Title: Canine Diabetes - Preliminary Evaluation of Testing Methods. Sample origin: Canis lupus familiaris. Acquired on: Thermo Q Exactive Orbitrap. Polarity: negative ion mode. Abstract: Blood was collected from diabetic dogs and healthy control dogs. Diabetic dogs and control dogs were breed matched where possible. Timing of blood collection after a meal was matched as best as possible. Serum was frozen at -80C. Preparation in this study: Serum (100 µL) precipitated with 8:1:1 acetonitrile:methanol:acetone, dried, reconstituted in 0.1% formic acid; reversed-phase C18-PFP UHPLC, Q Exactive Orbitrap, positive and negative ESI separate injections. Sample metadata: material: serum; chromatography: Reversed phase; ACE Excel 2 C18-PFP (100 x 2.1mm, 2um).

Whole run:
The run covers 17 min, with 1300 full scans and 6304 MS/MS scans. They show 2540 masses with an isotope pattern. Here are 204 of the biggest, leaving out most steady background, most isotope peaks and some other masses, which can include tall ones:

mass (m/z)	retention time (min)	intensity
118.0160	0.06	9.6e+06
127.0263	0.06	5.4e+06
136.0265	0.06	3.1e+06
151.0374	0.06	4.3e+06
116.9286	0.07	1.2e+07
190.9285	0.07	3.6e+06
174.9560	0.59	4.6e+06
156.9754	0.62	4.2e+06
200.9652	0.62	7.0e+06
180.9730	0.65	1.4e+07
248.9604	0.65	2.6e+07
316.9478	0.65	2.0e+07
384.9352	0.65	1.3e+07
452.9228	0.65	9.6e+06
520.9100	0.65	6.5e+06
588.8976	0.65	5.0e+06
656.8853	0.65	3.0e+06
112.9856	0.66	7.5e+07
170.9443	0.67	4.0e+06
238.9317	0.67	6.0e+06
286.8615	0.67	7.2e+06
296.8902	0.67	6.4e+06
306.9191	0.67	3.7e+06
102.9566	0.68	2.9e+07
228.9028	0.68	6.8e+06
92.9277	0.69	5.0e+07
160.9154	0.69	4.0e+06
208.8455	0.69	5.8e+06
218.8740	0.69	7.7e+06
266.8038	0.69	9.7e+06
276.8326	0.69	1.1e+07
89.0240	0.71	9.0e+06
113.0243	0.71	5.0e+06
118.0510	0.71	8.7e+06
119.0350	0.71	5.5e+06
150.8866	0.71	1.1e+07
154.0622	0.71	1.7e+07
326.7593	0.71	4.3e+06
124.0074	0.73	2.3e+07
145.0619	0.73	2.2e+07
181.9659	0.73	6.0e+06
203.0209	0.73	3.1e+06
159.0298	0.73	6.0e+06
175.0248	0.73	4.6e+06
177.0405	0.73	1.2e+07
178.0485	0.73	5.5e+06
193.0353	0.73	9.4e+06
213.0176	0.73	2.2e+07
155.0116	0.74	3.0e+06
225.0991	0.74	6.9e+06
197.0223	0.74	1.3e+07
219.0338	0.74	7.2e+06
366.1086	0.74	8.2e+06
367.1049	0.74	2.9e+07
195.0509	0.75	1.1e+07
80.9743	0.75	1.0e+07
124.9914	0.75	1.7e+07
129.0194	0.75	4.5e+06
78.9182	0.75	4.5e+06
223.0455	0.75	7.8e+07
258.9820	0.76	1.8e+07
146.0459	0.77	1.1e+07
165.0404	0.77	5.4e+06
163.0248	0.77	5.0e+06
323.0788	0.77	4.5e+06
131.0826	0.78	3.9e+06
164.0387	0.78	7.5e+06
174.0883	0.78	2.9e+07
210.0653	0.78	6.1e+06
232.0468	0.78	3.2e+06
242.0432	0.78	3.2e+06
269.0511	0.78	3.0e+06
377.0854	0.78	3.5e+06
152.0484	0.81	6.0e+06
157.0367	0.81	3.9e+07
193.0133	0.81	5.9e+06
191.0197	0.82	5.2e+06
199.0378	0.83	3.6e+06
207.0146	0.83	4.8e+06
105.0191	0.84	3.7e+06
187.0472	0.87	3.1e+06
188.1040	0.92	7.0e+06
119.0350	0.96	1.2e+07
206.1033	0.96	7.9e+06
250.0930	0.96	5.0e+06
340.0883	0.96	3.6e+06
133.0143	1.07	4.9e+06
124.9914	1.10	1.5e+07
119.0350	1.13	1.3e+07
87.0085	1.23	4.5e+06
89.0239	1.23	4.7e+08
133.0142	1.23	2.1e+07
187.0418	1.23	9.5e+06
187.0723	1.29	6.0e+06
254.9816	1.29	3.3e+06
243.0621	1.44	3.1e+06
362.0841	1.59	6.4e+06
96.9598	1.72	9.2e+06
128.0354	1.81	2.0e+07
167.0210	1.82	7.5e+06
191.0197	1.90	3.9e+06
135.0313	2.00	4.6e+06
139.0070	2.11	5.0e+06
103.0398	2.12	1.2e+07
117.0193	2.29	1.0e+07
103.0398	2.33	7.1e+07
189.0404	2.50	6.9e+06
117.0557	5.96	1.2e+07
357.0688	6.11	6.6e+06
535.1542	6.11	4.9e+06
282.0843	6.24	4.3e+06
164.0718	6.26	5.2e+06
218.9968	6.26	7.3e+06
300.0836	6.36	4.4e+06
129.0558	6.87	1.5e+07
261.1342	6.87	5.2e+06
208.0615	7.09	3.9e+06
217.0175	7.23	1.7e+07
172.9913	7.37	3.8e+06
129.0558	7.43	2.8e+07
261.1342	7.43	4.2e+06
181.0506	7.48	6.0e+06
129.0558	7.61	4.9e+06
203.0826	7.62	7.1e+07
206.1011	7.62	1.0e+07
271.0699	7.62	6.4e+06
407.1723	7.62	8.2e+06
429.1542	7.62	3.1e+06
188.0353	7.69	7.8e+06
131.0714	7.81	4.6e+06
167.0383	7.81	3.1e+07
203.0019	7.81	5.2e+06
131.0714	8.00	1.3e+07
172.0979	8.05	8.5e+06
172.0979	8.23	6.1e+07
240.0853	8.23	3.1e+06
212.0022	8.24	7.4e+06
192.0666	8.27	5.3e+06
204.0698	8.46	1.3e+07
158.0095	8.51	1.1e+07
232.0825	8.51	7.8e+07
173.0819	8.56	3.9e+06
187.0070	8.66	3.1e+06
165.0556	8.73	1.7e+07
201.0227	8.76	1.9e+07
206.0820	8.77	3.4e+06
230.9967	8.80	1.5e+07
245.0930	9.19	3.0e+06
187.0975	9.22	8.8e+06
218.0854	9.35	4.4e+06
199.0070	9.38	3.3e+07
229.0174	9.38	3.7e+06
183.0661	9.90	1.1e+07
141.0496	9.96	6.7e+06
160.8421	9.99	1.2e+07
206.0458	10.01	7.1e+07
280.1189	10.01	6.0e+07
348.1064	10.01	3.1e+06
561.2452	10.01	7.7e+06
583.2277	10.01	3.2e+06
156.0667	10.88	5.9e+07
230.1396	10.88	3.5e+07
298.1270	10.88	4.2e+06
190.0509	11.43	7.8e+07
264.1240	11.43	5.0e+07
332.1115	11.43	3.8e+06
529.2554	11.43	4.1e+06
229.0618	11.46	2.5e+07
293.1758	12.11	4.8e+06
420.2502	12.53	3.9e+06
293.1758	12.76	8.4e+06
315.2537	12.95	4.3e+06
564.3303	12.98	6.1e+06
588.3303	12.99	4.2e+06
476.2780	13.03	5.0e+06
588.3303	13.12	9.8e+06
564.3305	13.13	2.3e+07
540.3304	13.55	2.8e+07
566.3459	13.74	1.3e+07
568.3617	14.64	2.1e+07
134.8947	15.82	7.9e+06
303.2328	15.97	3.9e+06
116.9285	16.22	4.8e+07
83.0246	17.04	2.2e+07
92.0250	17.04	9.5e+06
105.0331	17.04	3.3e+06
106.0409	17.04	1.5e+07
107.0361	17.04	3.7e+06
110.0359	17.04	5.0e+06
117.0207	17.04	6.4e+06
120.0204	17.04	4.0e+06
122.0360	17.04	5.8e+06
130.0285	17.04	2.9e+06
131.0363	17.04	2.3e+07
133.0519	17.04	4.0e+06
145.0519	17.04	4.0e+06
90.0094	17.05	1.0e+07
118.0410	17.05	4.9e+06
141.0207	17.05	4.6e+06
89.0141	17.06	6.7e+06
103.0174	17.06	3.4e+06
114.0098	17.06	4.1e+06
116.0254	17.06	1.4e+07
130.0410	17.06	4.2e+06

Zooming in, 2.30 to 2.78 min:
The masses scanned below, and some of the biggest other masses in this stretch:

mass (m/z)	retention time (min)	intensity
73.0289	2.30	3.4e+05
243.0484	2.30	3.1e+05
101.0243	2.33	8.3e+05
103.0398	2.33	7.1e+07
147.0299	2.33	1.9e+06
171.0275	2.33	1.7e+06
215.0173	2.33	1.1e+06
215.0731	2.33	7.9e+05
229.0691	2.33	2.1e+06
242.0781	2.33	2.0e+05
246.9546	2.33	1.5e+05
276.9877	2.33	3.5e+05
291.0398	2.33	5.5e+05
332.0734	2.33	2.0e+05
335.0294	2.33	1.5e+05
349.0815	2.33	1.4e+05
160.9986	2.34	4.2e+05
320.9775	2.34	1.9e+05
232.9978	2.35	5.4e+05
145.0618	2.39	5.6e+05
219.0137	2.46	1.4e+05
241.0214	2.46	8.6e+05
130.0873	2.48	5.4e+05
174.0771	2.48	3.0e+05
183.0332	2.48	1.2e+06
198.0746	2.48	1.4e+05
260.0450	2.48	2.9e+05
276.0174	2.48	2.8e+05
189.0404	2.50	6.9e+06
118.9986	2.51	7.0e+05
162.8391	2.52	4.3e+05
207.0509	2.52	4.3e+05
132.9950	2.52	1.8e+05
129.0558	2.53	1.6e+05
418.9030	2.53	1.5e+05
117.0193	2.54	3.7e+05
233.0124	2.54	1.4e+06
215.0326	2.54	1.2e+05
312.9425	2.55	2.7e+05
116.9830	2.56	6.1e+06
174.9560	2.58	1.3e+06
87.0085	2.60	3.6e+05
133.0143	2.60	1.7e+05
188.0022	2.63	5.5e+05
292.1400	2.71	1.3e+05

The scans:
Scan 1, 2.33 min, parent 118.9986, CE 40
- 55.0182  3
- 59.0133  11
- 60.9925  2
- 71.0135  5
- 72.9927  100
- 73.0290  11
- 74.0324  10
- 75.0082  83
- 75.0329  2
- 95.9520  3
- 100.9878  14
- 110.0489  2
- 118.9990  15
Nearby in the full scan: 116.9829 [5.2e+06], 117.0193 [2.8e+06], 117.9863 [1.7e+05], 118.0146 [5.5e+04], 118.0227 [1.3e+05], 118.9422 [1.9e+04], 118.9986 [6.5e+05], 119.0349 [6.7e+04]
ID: Ion formula C3H3O5-; adduct and structure open.
Peak assignments: 118.9990 = C3H3O5- (precursor); 100.9878 = C3HO4- (loss of H2O); 75.0082 = C2H3O3- (loss of CO2); 72.9927 = C2HO3- (loss of CH2O2)

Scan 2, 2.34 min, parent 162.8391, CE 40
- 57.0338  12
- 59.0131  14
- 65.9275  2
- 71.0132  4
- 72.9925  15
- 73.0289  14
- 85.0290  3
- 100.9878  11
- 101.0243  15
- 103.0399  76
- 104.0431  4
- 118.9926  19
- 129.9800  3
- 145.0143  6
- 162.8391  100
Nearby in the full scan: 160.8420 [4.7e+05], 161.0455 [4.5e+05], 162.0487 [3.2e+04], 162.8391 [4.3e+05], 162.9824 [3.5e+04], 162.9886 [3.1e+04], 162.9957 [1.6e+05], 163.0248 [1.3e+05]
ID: Formula: undetermined. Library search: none.

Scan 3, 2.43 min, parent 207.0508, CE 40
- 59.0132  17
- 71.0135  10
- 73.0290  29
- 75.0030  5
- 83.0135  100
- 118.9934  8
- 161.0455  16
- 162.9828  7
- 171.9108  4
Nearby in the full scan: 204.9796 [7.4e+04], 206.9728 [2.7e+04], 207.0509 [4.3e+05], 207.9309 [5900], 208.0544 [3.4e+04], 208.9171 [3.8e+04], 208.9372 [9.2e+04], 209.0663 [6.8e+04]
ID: Ion formula C7H11O7-; adduct and structure open.
Peak assignments: 161.0455 = C6H9O5- (loss of CH2O2); 83.0135 = C4H3O2-; 73.0290 = C3H5O2-; 71.0135 = C3H3O2-; 59.0132 = C2H3O2-

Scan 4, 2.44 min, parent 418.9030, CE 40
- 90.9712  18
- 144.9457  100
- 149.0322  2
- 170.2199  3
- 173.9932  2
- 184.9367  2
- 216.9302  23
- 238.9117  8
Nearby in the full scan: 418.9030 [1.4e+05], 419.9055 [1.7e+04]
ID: Likely inorganic or metal-containing ion.

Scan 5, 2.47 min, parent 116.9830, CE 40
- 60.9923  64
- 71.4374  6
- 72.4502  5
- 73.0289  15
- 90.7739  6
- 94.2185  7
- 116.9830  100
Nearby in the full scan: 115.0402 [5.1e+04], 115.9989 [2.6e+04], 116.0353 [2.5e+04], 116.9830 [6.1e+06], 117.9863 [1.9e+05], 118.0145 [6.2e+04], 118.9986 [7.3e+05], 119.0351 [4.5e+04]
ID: Ion C3HO5-, likely [M-H]- of C3H2O5; structure open. Class: Carboxylic acids and derivatives. A better scan would help confirm this.
Peak assignments: 116.9830 = C3HO5- (precursor); 60.9923 = CHO3- (loss of C2O2)
Ranked candidates for C3H2O5 [M-H]-: Mesoxalic acid, O=C(O)C(=O)C(=O)O 29%; something else 71%

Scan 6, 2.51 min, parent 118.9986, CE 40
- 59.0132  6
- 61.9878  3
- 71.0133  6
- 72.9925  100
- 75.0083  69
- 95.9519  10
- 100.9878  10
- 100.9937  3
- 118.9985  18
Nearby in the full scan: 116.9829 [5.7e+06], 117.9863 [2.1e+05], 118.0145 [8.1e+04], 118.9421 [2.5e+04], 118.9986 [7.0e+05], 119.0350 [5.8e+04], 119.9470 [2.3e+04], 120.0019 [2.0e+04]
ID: Ion formula C3H3O5-; adduct and structure open.
Peak assignments: 118.9985 = C3H3O5- (precursor); 100.9878 = C3HO4- (loss of H2O); 75.0083 = C2H3O3- (loss of CO2); 72.9925 = C2HO3- (loss of CH2O2)

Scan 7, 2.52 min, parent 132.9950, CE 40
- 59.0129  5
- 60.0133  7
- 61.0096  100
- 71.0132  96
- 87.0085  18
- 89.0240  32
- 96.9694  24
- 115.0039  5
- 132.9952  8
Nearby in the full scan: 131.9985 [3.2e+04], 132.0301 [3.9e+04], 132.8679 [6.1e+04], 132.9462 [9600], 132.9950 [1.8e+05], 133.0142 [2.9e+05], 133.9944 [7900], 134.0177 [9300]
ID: Formula: undetermined. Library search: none. The spectrum may be mixed.

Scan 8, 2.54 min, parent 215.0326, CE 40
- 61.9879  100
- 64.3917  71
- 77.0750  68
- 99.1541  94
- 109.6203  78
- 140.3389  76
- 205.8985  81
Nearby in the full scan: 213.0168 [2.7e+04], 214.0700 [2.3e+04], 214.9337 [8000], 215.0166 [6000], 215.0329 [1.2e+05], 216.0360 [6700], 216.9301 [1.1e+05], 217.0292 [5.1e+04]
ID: Tentative composition C5H12O7P-. Some main peaks are unassigned, so the spectrum may be mixed.

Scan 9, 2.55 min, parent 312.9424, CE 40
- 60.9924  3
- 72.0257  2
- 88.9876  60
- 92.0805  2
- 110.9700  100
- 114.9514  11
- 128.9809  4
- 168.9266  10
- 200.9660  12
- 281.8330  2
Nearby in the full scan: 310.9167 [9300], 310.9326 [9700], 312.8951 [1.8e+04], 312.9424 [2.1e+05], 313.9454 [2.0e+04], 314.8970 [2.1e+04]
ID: Likely inorganic or metal-containing ion.

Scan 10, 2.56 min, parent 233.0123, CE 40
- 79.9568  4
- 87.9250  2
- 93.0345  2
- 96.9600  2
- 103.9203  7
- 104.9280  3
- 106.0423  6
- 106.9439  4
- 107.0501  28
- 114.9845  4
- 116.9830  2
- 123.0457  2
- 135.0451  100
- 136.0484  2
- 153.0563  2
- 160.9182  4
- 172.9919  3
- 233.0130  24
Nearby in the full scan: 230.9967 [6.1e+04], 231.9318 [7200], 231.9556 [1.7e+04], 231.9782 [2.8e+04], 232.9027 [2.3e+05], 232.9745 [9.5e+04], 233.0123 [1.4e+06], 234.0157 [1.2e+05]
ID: Ion C8H9O6S-, likely [M-H]- of C8H10O6S; structure open. Class: Organic sulfuric acids and derivatives.
Peak assignments: 233.0130 = C8H9O6S- (precursor); 135.0451 = C8H7O2- (loss of H2O4S); 107.0501 = C7H7O-
Ranked candidates for C8H10O6S [M-H]-: O=S(=O)(O)Oc1ccc(C(O)CO)cc1 (in silico) 19%; something else 81%

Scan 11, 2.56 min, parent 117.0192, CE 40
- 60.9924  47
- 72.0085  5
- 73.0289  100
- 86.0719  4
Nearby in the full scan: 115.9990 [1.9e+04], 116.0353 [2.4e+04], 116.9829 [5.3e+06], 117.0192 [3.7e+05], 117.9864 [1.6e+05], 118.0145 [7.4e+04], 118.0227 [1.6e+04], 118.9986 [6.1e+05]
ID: Ion formula C4H5O4-; adduct and structure open.
Peak assignments: 73.0289 = C3H5O2- (loss of CO2); 60.9924 = CHO3- (loss of C3H4O)

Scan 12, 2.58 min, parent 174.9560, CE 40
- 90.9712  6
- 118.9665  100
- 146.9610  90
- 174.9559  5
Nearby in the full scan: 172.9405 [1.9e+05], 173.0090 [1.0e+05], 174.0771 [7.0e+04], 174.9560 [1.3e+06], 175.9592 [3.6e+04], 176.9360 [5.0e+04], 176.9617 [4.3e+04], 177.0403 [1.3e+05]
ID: Reads as calcium adduct ion (CaC3H3O6-).

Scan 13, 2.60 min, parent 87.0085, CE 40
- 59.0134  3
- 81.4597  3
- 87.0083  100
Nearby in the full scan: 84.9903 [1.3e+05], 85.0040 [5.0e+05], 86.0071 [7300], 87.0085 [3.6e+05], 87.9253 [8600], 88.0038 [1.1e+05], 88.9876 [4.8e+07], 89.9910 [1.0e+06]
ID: Ion C3H3O3-, likely [M-H]- of C3H4O3; structure open. A better scan would help confirm this.
Peak assignments: 87.0083 = C3H3O3- (precursor); 59.0134 = C2H3O2- (loss of CO)
Ranked candidates for C3H4O3 [M-H]-: Pyruvic acid, CC(=O)C(=O)O 14%; 3-Oxopropanoic acid, O=CCC(=O)O 3%; 3-hydroxy-3-methyloxiran-2-one, CC1(O)OC1=O 3%; something else 80%

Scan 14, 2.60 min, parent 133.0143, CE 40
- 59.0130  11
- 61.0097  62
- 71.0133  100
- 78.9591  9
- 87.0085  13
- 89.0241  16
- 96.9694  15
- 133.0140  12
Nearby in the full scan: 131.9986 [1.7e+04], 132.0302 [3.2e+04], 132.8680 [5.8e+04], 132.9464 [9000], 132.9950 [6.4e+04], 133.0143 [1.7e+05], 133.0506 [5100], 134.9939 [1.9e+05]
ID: Ion formula C4H5O5-; adduct and structure open.
Peak assignments: 133.0140 = C4H5O5- (precursor); 89.0241 = C3H5O3- (loss of CO2); 87.0085 = C3H3O3- (loss of CH2O2); 71.0133 = C3H3O2- (loss of CH2O3); 59.0130 = C2H3O2- (loss of C2H2O3)

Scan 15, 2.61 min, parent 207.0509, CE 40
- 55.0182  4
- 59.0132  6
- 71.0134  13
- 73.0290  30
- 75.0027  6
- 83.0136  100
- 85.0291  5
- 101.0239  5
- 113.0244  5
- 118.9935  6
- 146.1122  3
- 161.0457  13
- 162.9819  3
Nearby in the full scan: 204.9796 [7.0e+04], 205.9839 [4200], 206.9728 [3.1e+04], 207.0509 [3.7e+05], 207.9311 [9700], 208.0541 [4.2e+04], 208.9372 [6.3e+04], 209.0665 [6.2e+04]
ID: Ion formula C7H11O7-; adduct and structure open.
Peak assignments: 161.0457 = C6H9O5- (loss of CH2O2); 113.0244 = C5H5O3- (loss of C2H6O4); 101.0239 = C4H5O3-; 85.0291 = C4H5O2-; 83.0136 = C4H3O2-; 73.0290 = C3H5O2-; 71.0134 = C3H3O2-; 59.0132 = C2H3O2-

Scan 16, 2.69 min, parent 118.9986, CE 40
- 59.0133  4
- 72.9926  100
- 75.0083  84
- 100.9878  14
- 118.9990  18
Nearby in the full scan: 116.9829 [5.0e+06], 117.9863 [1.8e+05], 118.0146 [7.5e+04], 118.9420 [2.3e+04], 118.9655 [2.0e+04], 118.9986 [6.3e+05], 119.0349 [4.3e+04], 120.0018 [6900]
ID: Ion formula C3H3O5-; adduct and structure open.
Peak assignments: 118.9990 = C3H3O5- (precursor); 100.9878 = C3HO4- (loss of H2O); 75.0083 = C2H3O3- (loss of CO2); 72.9926 = C2HO3- (loss of CH2O2)

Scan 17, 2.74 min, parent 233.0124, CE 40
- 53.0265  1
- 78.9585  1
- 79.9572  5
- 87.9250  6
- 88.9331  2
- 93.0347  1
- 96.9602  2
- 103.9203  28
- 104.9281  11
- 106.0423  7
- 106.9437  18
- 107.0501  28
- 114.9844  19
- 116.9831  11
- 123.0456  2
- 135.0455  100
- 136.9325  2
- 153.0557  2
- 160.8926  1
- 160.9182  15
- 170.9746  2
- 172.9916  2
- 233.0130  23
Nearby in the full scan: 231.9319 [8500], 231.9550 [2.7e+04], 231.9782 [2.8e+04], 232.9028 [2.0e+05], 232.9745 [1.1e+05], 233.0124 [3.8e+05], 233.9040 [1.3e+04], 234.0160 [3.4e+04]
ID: Ion C8H9O6S-, likely [M-H]- of C8H10O6S; structure open.
Peak assignments: 233.0130 = C8H9O6S- (precursor); 135.0455 = C8H7O2- (loss of H2O4S); 116.9831 = C3HO5-; 107.0501 = C7H7O-
Ranked candidates for C8H10O6S [M-H]-: O=S(=O)(O)Oc1ccc(C(O)CO)cc1 (in silico) 19%; something else 81%

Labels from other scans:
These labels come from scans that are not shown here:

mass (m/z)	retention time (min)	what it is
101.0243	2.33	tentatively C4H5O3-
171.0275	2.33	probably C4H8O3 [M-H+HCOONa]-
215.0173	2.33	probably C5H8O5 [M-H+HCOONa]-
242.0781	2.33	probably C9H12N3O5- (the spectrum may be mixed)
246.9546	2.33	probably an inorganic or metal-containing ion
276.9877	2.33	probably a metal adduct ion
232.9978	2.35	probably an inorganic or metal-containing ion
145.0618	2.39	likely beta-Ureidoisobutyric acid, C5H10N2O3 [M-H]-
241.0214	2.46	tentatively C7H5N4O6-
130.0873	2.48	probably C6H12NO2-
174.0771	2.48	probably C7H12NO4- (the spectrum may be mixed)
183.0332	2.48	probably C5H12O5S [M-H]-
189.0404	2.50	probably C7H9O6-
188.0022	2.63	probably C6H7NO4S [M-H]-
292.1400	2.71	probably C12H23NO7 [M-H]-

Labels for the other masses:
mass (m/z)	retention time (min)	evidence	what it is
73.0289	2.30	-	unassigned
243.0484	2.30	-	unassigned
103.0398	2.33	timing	probably [M-H]- of the molecule that gives 171.0275 (C4H8O3)
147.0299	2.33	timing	probably [M-H]- of the molecule that gives 215.0173 (C5H8O5)
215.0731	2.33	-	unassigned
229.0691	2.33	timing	probably [2M+Na-2H]- of the molecule that gives 171.0275 (C4H8O3)
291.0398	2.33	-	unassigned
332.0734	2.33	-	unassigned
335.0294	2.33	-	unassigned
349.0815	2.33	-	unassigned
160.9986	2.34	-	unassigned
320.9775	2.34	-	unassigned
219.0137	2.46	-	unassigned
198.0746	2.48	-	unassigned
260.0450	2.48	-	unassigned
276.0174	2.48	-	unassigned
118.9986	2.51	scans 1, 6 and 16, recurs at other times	C3H3O5- (perhaps background, or a peak's tail)
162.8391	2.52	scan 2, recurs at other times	unassigned (perhaps background, or a peak's tail)
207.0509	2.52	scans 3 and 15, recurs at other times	C7H11O7- (perhaps background, or a peak's tail)
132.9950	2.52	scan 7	unassigned
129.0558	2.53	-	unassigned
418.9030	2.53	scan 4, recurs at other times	probably an inorganic or metal-containing ion (perhaps background, or a peak's tail)
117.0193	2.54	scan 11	C4H5O4-
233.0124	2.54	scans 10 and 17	probably C8H10O6S [M-H]-
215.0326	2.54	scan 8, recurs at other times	tentatively C5H12O7P- (the spectrum may be mixed) (perhaps background, or a peak's tail)
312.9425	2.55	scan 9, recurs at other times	probably an inorganic or metal-containing ion (perhaps background, or a peak's tail)
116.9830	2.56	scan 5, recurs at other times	probably C3H2O5 [M-H]- (perhaps background, or a peak's tail)
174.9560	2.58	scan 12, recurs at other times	probably a calcium adduct ion (perhaps background, or a peak's tail)
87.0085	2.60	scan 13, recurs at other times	probably C3H4O3 [M-H]- (perhaps background, or a peak's tail)
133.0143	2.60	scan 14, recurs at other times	C4H5O5- (perhaps background, or a peak's tail)

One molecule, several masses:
- At 2.33 min, 3 masses probably come from one molecule, C4H8O3: 171.0275 [M-H+HCOONa]-, 103.0398 [M-H]- and 229.0691 [2M+Na-2H]-.
- At 2.33 min, 2 masses probably come from one molecule, C5H8O5: 215.0173 [M-H+HCOONa]- and 147.0299 [M-H]-.